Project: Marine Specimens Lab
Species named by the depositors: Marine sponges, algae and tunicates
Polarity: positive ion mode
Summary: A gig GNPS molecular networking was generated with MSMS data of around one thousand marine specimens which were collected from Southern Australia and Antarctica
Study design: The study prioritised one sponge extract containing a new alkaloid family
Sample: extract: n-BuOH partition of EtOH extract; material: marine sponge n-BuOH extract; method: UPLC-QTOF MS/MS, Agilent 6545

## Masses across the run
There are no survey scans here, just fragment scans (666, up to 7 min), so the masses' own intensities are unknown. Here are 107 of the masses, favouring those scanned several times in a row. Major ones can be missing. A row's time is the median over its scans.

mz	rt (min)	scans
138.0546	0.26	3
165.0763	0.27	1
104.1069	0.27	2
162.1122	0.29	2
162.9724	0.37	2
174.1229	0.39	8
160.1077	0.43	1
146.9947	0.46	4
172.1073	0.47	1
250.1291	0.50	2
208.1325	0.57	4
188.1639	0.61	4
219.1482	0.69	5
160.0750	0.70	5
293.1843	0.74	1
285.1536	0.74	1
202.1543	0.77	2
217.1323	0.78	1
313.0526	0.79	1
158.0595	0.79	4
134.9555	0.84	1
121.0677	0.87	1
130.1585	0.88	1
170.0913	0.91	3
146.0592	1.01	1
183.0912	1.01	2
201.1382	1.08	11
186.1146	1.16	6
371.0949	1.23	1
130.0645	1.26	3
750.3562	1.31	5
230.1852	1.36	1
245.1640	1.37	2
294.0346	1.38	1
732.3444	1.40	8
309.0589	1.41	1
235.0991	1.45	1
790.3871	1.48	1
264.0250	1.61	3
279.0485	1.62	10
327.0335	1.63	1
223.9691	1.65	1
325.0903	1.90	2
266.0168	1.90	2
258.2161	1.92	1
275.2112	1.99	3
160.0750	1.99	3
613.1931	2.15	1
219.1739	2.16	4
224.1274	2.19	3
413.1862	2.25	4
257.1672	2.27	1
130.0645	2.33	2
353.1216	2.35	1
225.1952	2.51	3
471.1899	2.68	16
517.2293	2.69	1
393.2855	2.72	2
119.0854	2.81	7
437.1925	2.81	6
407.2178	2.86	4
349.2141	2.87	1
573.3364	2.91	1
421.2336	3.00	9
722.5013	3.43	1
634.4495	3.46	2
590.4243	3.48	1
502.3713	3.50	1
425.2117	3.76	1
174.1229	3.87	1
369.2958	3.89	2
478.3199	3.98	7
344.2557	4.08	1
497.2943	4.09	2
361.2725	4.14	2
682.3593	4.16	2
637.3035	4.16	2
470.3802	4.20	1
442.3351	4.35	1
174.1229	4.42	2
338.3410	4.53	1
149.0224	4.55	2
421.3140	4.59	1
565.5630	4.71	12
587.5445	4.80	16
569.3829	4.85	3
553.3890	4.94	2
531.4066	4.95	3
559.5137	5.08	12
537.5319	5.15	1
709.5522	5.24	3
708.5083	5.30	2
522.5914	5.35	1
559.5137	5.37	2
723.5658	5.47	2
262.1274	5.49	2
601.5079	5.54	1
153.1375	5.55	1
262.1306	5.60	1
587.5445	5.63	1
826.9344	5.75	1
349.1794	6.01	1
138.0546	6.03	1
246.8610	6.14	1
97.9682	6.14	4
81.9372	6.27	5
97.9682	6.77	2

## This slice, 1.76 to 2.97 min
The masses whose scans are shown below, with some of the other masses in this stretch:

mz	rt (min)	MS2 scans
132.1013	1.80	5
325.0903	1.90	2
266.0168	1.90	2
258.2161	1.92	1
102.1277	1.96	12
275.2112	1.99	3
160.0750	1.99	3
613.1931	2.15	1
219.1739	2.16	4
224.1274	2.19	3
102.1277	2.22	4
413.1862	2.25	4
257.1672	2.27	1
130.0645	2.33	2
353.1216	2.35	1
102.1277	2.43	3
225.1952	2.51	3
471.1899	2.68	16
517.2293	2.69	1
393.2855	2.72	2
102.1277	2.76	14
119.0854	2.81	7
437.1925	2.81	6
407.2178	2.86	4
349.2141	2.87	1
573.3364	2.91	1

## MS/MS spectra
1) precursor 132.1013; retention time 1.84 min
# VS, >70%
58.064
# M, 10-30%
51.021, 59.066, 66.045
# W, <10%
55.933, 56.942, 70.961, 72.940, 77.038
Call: Ion formula C6H14NO2+; adduct and structure open.
Peak formulas, by exact mass:
- 58.064 C3H8N+ (loss of C3H6O2)

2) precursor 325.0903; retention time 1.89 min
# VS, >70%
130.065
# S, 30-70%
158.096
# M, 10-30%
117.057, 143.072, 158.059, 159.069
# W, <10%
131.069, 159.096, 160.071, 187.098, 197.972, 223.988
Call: Low-mass fragments fit 130.065 C9H8N+.

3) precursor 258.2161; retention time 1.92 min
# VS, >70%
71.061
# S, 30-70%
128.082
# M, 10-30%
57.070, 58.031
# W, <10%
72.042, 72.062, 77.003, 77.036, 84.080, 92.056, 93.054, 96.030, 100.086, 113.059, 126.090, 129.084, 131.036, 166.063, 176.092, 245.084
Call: Low-mass fragments fit 84.080 C5H10N+, 71.061 C3H7N2+, 57.070 C4H9+. Candidate ion formulas, none certain: C13H28N3O2+, score 0.15.

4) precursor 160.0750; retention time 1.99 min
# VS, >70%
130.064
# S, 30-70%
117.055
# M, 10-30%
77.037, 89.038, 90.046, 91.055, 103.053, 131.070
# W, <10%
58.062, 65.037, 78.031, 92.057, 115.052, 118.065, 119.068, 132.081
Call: C10H10NO+; most likely C10H9NO as [M+H]+. No structure assigned. Likely class: Indoles and derivatives.
Candidates for C10H9NO [M+H]+, with the chance of each:
- Indole-3-acetaldehyde, O=CCc1c[nH]c2ccccc12: 0.14
- other: 0.86
Peak formulas, by exact mass:
- 130.064 C9H8N+ (loss of CH2O)
- 118.065 C8H8N+ (loss of C2H2O)
- 103.053 C8H7+ (loss of C2H3NO)
- 91.055 C7H7+ (loss of C3H3NO)
- 89.038 C7H5+ (loss of C3H5NO)
- 65.037 C5H5+ (loss of C5H5NO)

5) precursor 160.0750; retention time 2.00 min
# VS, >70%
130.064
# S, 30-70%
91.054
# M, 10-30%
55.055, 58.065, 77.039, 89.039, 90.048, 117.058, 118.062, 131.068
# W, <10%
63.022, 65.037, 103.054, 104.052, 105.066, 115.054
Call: C10H10NO+; most likely C10H9NO as [M+H]+. No structure assigned.
Candidates for C10H9NO [M+H]+, with the chance of each:
- Indole-3-acetaldehyde, O=CCc1c[nH]c2ccccc12: 0.14
- other: 0.86
Peak formulas, by exact mass:
- 130.064 C9H8N+ (loss of CH2O)
- 115.054 C9H7+ (loss of CH3NO)
- 103.054 C8H7+ (loss of C2H3NO)
- 91.054 C7H7+ (loss of C3H3NO)
- 89.039 C7H5+ (loss of C3H5NO)
- 77.039 C6H5+ (loss of C4H5NO)
- 63.022 C5H3+ (loss of C5H7NO)
- 55.055 C4H7+

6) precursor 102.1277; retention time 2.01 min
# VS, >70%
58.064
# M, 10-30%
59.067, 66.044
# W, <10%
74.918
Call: C6H16N+; most likely C6H15N as [M+H]+. No structure assigned.
Candidates for C6H15N [M+H]+, with the chance of each:
- Triethylamine, CCN(CC)CC: 0.30
- 1,3-Dimethylbutylamine, CC(C)CC(C)N: 0.15
- Dipropylamine, CCCNCCC: 0.10
- other: 0.45
Peak formulas, by exact mass:
- 58.064 C3H8N+ (loss of C3H8)

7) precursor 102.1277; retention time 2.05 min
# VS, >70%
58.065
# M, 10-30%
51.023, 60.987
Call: C6H16N+; most likely C6H15N as [M+H]+. No structure assigned.
Candidates for C6H15N [M+H]+, with the chance of each:
- Triethylamine, CCN(CC)CC: 0.30
- Dipropylamine, CCCNCCC: 0.11
- 1,3-Dimethylbutylamine, CC(C)CC(C)N: 0.10
- N,N-dimethylbutylamine, CCCCN(C)C: 0.09
- other: 0.40
Peak formulas, by exact mass:
- 58.065 C3H8N+ (loss of C3H8)

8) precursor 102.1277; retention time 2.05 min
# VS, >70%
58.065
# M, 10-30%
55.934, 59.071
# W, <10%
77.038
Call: C6H16N+; most likely C6H15N as [M+H]+. No structure assigned.
Candidates for C6H15N [M+H]+, with the chance of each:
- Triethylamine, CCN(CC)CC: 0.25
- Dipropylamine, CCCNCCC: 0.13
- 1,3-Dimethylbutylamine, CC(C)CC(C)N: 0.10
- N,N-dimethylbutylamine, CCCCN(C)C: 0.09
- other: 0.43
Peak formulas, by exact mass:
- 58.065 C3H8N+ (loss of C3H8)

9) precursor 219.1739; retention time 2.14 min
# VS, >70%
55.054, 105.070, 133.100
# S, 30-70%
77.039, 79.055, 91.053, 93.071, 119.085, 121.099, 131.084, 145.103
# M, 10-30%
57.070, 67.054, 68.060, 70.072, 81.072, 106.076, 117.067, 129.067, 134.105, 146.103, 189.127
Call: Ion formula C15H23O+; adduct and structure open.
Peak formulas, by exact mass:
- 189.127 C13H17O+ (loss of C2H6)
- 133.100 C10H13+ (loss of C5H10O)
- 119.085 C9H11+
- 105.070 C8H9+
- 93.071 C7H9+
- 91.053 C7H7+
- 79.055 C6H7+
- 77.039 C6H5+
- 67.054 C5H7+
- 57.070 C4H9+
- 55.054 C4H7+

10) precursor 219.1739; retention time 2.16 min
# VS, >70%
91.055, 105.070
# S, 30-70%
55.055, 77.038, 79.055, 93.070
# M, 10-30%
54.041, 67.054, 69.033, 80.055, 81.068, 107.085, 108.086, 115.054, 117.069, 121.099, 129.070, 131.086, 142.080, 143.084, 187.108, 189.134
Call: Ion formula C15H23O+; adduct and structure open.
Peak formulas, by exact mass:
- 131.086 C10H11+ (loss of C5H12O)
- 117.069 C9H9+
- 115.054 C9H7+
- 107.085 C8H11+
- 105.070 C8H9+
- 93.070 C7H9+
- 91.055 C7H7+
- 79.055 C6H7+
- 77.038 C6H5+
- 69.033 C4H5O+
- 67.054 C5H7+
- 55.055 C4H7+

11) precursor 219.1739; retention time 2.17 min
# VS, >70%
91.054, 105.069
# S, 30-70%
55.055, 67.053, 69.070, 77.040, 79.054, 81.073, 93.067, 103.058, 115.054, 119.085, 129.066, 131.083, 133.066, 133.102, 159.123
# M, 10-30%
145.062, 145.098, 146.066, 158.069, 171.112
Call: Ion formula C15H23O+; adduct and structure open.
Peak formulas, by exact mass:
- 133.102 C10H13+ (loss of C5H10O)
- 133.066 C9H9O+ (loss of C6H14)
- 119.085 C9H11+
- 115.054 C9H7+
- 105.069 C8H9+
- 91.054 C7H7+
- 79.054 C6H7+
- 77.040 C6H5+
- 69.070 C5H9+
- 67.053 C5H7+
- 55.055 C4H7+

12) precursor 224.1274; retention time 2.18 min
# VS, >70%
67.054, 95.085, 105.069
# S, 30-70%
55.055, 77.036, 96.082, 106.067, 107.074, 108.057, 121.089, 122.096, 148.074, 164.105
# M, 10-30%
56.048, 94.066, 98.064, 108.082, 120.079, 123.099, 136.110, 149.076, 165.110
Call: Ion formula C12H18NO3+; adduct and structure open.
Peak formulas, by exact mass:
- 148.074 C9H10NO+ (loss of C3H8O2)
- 122.096 C8H12N+
- 120.079 C8H10N+
- 108.082 C7H10N+
- 105.069 C8H9+
- 95.085 C7H11+
- 94.066 C6H8N+
- 67.054 C5H7+
- 56.048 C3H6N+
- 55.055 C4H7+

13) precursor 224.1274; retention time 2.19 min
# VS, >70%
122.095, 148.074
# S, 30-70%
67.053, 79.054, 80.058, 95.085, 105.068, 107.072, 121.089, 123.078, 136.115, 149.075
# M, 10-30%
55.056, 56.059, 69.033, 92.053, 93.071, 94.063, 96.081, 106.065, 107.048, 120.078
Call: Ion formula C12H18NO3+; adduct and structure open.
Peak formulas, by exact mass:
- 148.074 C9H10NO+ (loss of C3H8O2)
- 122.095 C8H12N+
- 107.048 C7H7O+
- 106.065 C7H8N+
- 96.081 C6H10N+
- 95.085 C7H11+
- 93.071 C7H9+
- 79.054 C6H7+
- 69.033 C4H5O+
- 67.053 C5H7+
- 55.056 C4H7+

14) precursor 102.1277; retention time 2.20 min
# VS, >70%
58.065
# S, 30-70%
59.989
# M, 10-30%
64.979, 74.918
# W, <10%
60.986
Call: C6H16N+; most likely C6H15N as [M+H]+. No structure assigned. Likely class: Organonitrogen compounds.
Candidates for C6H15N [M+H]+, with the chance of each:
- Triethylamine, CCN(CC)CC: 0.30
- 1,3-Dimethylbutylamine, CC(C)CC(C)N: 0.13
- hexylamine, CCCCCCN: 0.12
- 4-methylpentan-1-amine, CC(C)CCCN: 0.05
- other: 0.40
Peak formulas, by exact mass:
- 58.065 C3H8N+ (loss of C3H8)

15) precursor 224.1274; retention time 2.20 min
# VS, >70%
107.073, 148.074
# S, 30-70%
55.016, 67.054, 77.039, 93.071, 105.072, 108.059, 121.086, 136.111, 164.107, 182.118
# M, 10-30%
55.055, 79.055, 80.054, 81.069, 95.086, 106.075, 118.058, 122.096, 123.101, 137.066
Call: Ion formula C12H18NO3+; adduct and structure open.
Peak formulas, by exact mass:
- 182.118 C10H16NO2+ (loss of C2H2O)
- 164.107 C10H14NO+ (loss of C2H4O2)
- 148.074 C9H10NO+ (loss of C3H8O2)
- 136.111 C9H14N+ (loss of C3H4O3)
- 122.096 C8H12N+
- 121.086 C5H13O3+
- 95.086 C7H11+
- 93.071 C7H9+
- 81.069 C6H9+
- 79.055 C6H7+
- 77.039 C6H5+
- 67.054 C5H7+
- 55.055 C4H7+
- 55.016 C3H3O+

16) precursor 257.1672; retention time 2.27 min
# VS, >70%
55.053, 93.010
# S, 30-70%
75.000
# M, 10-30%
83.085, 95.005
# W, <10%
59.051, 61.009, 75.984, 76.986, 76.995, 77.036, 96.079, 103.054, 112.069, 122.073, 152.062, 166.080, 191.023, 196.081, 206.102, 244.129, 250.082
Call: C13H25N2OS+; most likely C13H24N2OS as [M+H]+. No structure assigned.
Peak formulas, by exact mass:
- 103.054 C8H7+
- 83.085 C6H11+
- 75.984 CH2NOS+
- 55.053 C4H7+

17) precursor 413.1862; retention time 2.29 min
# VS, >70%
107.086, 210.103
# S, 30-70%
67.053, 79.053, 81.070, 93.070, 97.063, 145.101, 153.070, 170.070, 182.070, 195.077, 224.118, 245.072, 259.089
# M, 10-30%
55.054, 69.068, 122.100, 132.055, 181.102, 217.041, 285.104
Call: Low-mass fragments fit 145.101 C11H13+, 107.086 C8H11+, 93.070 C7H9+, 69.068 C5H9+, 55.054 C4H7+.

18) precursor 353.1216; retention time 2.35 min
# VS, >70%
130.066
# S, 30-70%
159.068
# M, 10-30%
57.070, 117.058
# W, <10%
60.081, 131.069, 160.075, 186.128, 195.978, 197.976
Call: Low-mass fragments fit 130.066 C9H8N+, 60.081 C3H10N+, 57.070 C4H9+.

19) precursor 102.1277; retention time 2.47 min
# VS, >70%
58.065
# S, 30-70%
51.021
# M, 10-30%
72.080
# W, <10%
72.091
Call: C6H16N+; most likely C6H15N as [M+H]+. No structure assigned.
Candidates for C6H15N [M+H]+, with the chance of each:
- Triethylamine, CCN(CC)CC: 0.25
- N,N-dimethylbutylamine, CCCCN(C)C: 0.08
- hexylamine, CCCCCCN: 0.07
- other: 0.60
Peak formulas, by exact mass:
- 72.080 C4H10N+ (loss of C2H6)
- 58.065 C3H8N+ (loss of C3H8)

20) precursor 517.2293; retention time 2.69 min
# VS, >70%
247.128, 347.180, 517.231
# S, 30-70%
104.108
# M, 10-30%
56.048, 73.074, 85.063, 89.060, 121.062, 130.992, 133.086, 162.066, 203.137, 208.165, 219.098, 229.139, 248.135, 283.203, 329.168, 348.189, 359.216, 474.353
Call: Low-mass fragments fit 104.108 C5H14NO+, 89.060 C4H9O2+, 56.048 C3H6N+.

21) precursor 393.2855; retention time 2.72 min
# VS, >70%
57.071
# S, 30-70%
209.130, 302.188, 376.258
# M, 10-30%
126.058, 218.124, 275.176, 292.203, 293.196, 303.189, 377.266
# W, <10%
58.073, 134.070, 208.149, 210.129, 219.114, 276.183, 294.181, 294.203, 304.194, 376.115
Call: Tentatively CC(C)(C)C(=O)Nc1cc(NC(=O)C(C)(C)C)cc(NC(=O)C(C)(C)C)c1 (C21H33N3O3, [M+NH4]+).
Candidates for C21H33N3O3 [M+NH4]+, with the chance of each:
- CC(C)(C)C(=O)Nc1cc(NC(=O)C(C)(C)C)cc(NC(=O)C(C)(C)C)c1: 0.69
- CC(C)(C)C(=O)Nc1cccc(NC(=O)C(C)(C)C)c1NC(=O)C(C)(C)C: 0.04
- other: 0.27
Peak formulas, by exact mass:
- 376.258 C21H34N3O3+ (loss of NH3)
- 294.181 C15H24N3O3+ (loss of C6H13N)
- 293.196 C15H25N4O2+
- 292.203 C16H26N3O2+
- 275.176 C16H23N2O2+
- 219.114 C12H15N2O2+
- 210.129 C15H16N+
- 209.130 C16H17+
- 57.071 C4H9+

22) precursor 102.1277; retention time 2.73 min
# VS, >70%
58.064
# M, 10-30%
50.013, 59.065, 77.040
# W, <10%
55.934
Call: C6H16N+; most likely C6H15N as [M+H]+. No structure assigned.
Candidates for C6H15N [M+H]+, with the chance of each:
- Triethylamine, CCN(CC)CC: 0.30
- 1,3-Dimethylbutylamine, CC(C)CC(C)N: 0.11
- Dipropylamine, CCCNCCC: 0.11
- N,N-dimethylbutylamine, CCCCN(C)C: 0.07
- other: 0.41
Peak formulas, by exact mass:
- 58.064 C3H8N+ (loss of C3H8)

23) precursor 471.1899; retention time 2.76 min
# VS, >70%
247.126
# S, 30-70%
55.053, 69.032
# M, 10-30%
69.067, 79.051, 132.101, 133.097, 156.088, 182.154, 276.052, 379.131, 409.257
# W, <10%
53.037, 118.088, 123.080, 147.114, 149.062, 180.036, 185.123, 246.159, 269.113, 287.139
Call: Low-mass fragments fit 118.088 C5H12NO2+, 55.053 C4H7+.

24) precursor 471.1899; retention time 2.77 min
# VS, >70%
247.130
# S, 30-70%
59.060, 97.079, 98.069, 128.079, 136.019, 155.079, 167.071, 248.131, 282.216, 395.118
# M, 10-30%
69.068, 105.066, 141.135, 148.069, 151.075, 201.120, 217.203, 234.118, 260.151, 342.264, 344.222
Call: Low-mass fragments fit 59.060 C2H7N2+.

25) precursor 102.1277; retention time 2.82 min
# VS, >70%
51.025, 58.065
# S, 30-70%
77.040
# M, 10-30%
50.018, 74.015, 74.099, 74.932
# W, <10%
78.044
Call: Ion formula C6H16N+; adduct and structure open. This scan alone may not settle the call. Much of the strong signal is not assigned to this ion.

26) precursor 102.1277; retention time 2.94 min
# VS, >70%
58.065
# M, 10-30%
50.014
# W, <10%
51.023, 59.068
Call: [M+H]+ of C6H15N, probably Triethylamine, CCN(CC)CC.
Candidates for C6H15N [M+H]+, with the chance of each:
- Triethylamine, CCN(CC)CC: 0.76
- other: 0.24
Peak formulas, by exact mass:
- 58.065 C3H8N+ (loss of C3H8)

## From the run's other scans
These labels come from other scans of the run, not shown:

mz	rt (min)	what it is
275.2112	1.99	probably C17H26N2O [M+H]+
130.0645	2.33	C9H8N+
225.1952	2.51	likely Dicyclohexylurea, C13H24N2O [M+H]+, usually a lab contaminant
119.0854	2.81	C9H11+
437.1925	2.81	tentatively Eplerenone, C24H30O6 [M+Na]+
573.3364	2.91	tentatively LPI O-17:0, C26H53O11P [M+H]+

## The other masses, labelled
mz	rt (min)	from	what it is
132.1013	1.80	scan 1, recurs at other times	C6H14NO2+ (perhaps background, or a peak's tail)
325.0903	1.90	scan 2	unknown
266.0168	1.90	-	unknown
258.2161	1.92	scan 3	unknown
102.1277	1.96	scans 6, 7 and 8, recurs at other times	probably C6H15N [M+H]+ (perhaps background, or a peak's tail)
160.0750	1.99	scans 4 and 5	probably C10H9NO [M+H]+
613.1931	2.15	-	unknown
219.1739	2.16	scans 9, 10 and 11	C15H23O+
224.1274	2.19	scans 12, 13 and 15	C12H18NO3+
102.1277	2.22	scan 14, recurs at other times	probably C6H15N [M+H]+ (perhaps background, or a peak's tail)
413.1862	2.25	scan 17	unknown
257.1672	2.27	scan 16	probably C13H24N2OS [M+H]+
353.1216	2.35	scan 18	unknown
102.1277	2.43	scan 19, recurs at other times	probably C6H15N [M+H]+ (perhaps background, or a peak's tail)
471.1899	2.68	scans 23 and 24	unknown
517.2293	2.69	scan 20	unknown
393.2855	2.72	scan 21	tentatively CC(C)(C)C(=O)Nc1cc(NC(=O)C(C)(C)C)cc(NC(=O)C(C)(C)C)c1, C21H33N3O3 [M+NH4]+, usually a lab contaminant
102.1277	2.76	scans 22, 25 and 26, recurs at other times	likely Triethylamine, C6H15N [M+H]+, usually a lab contaminant (perhaps background, or a peak's tail)
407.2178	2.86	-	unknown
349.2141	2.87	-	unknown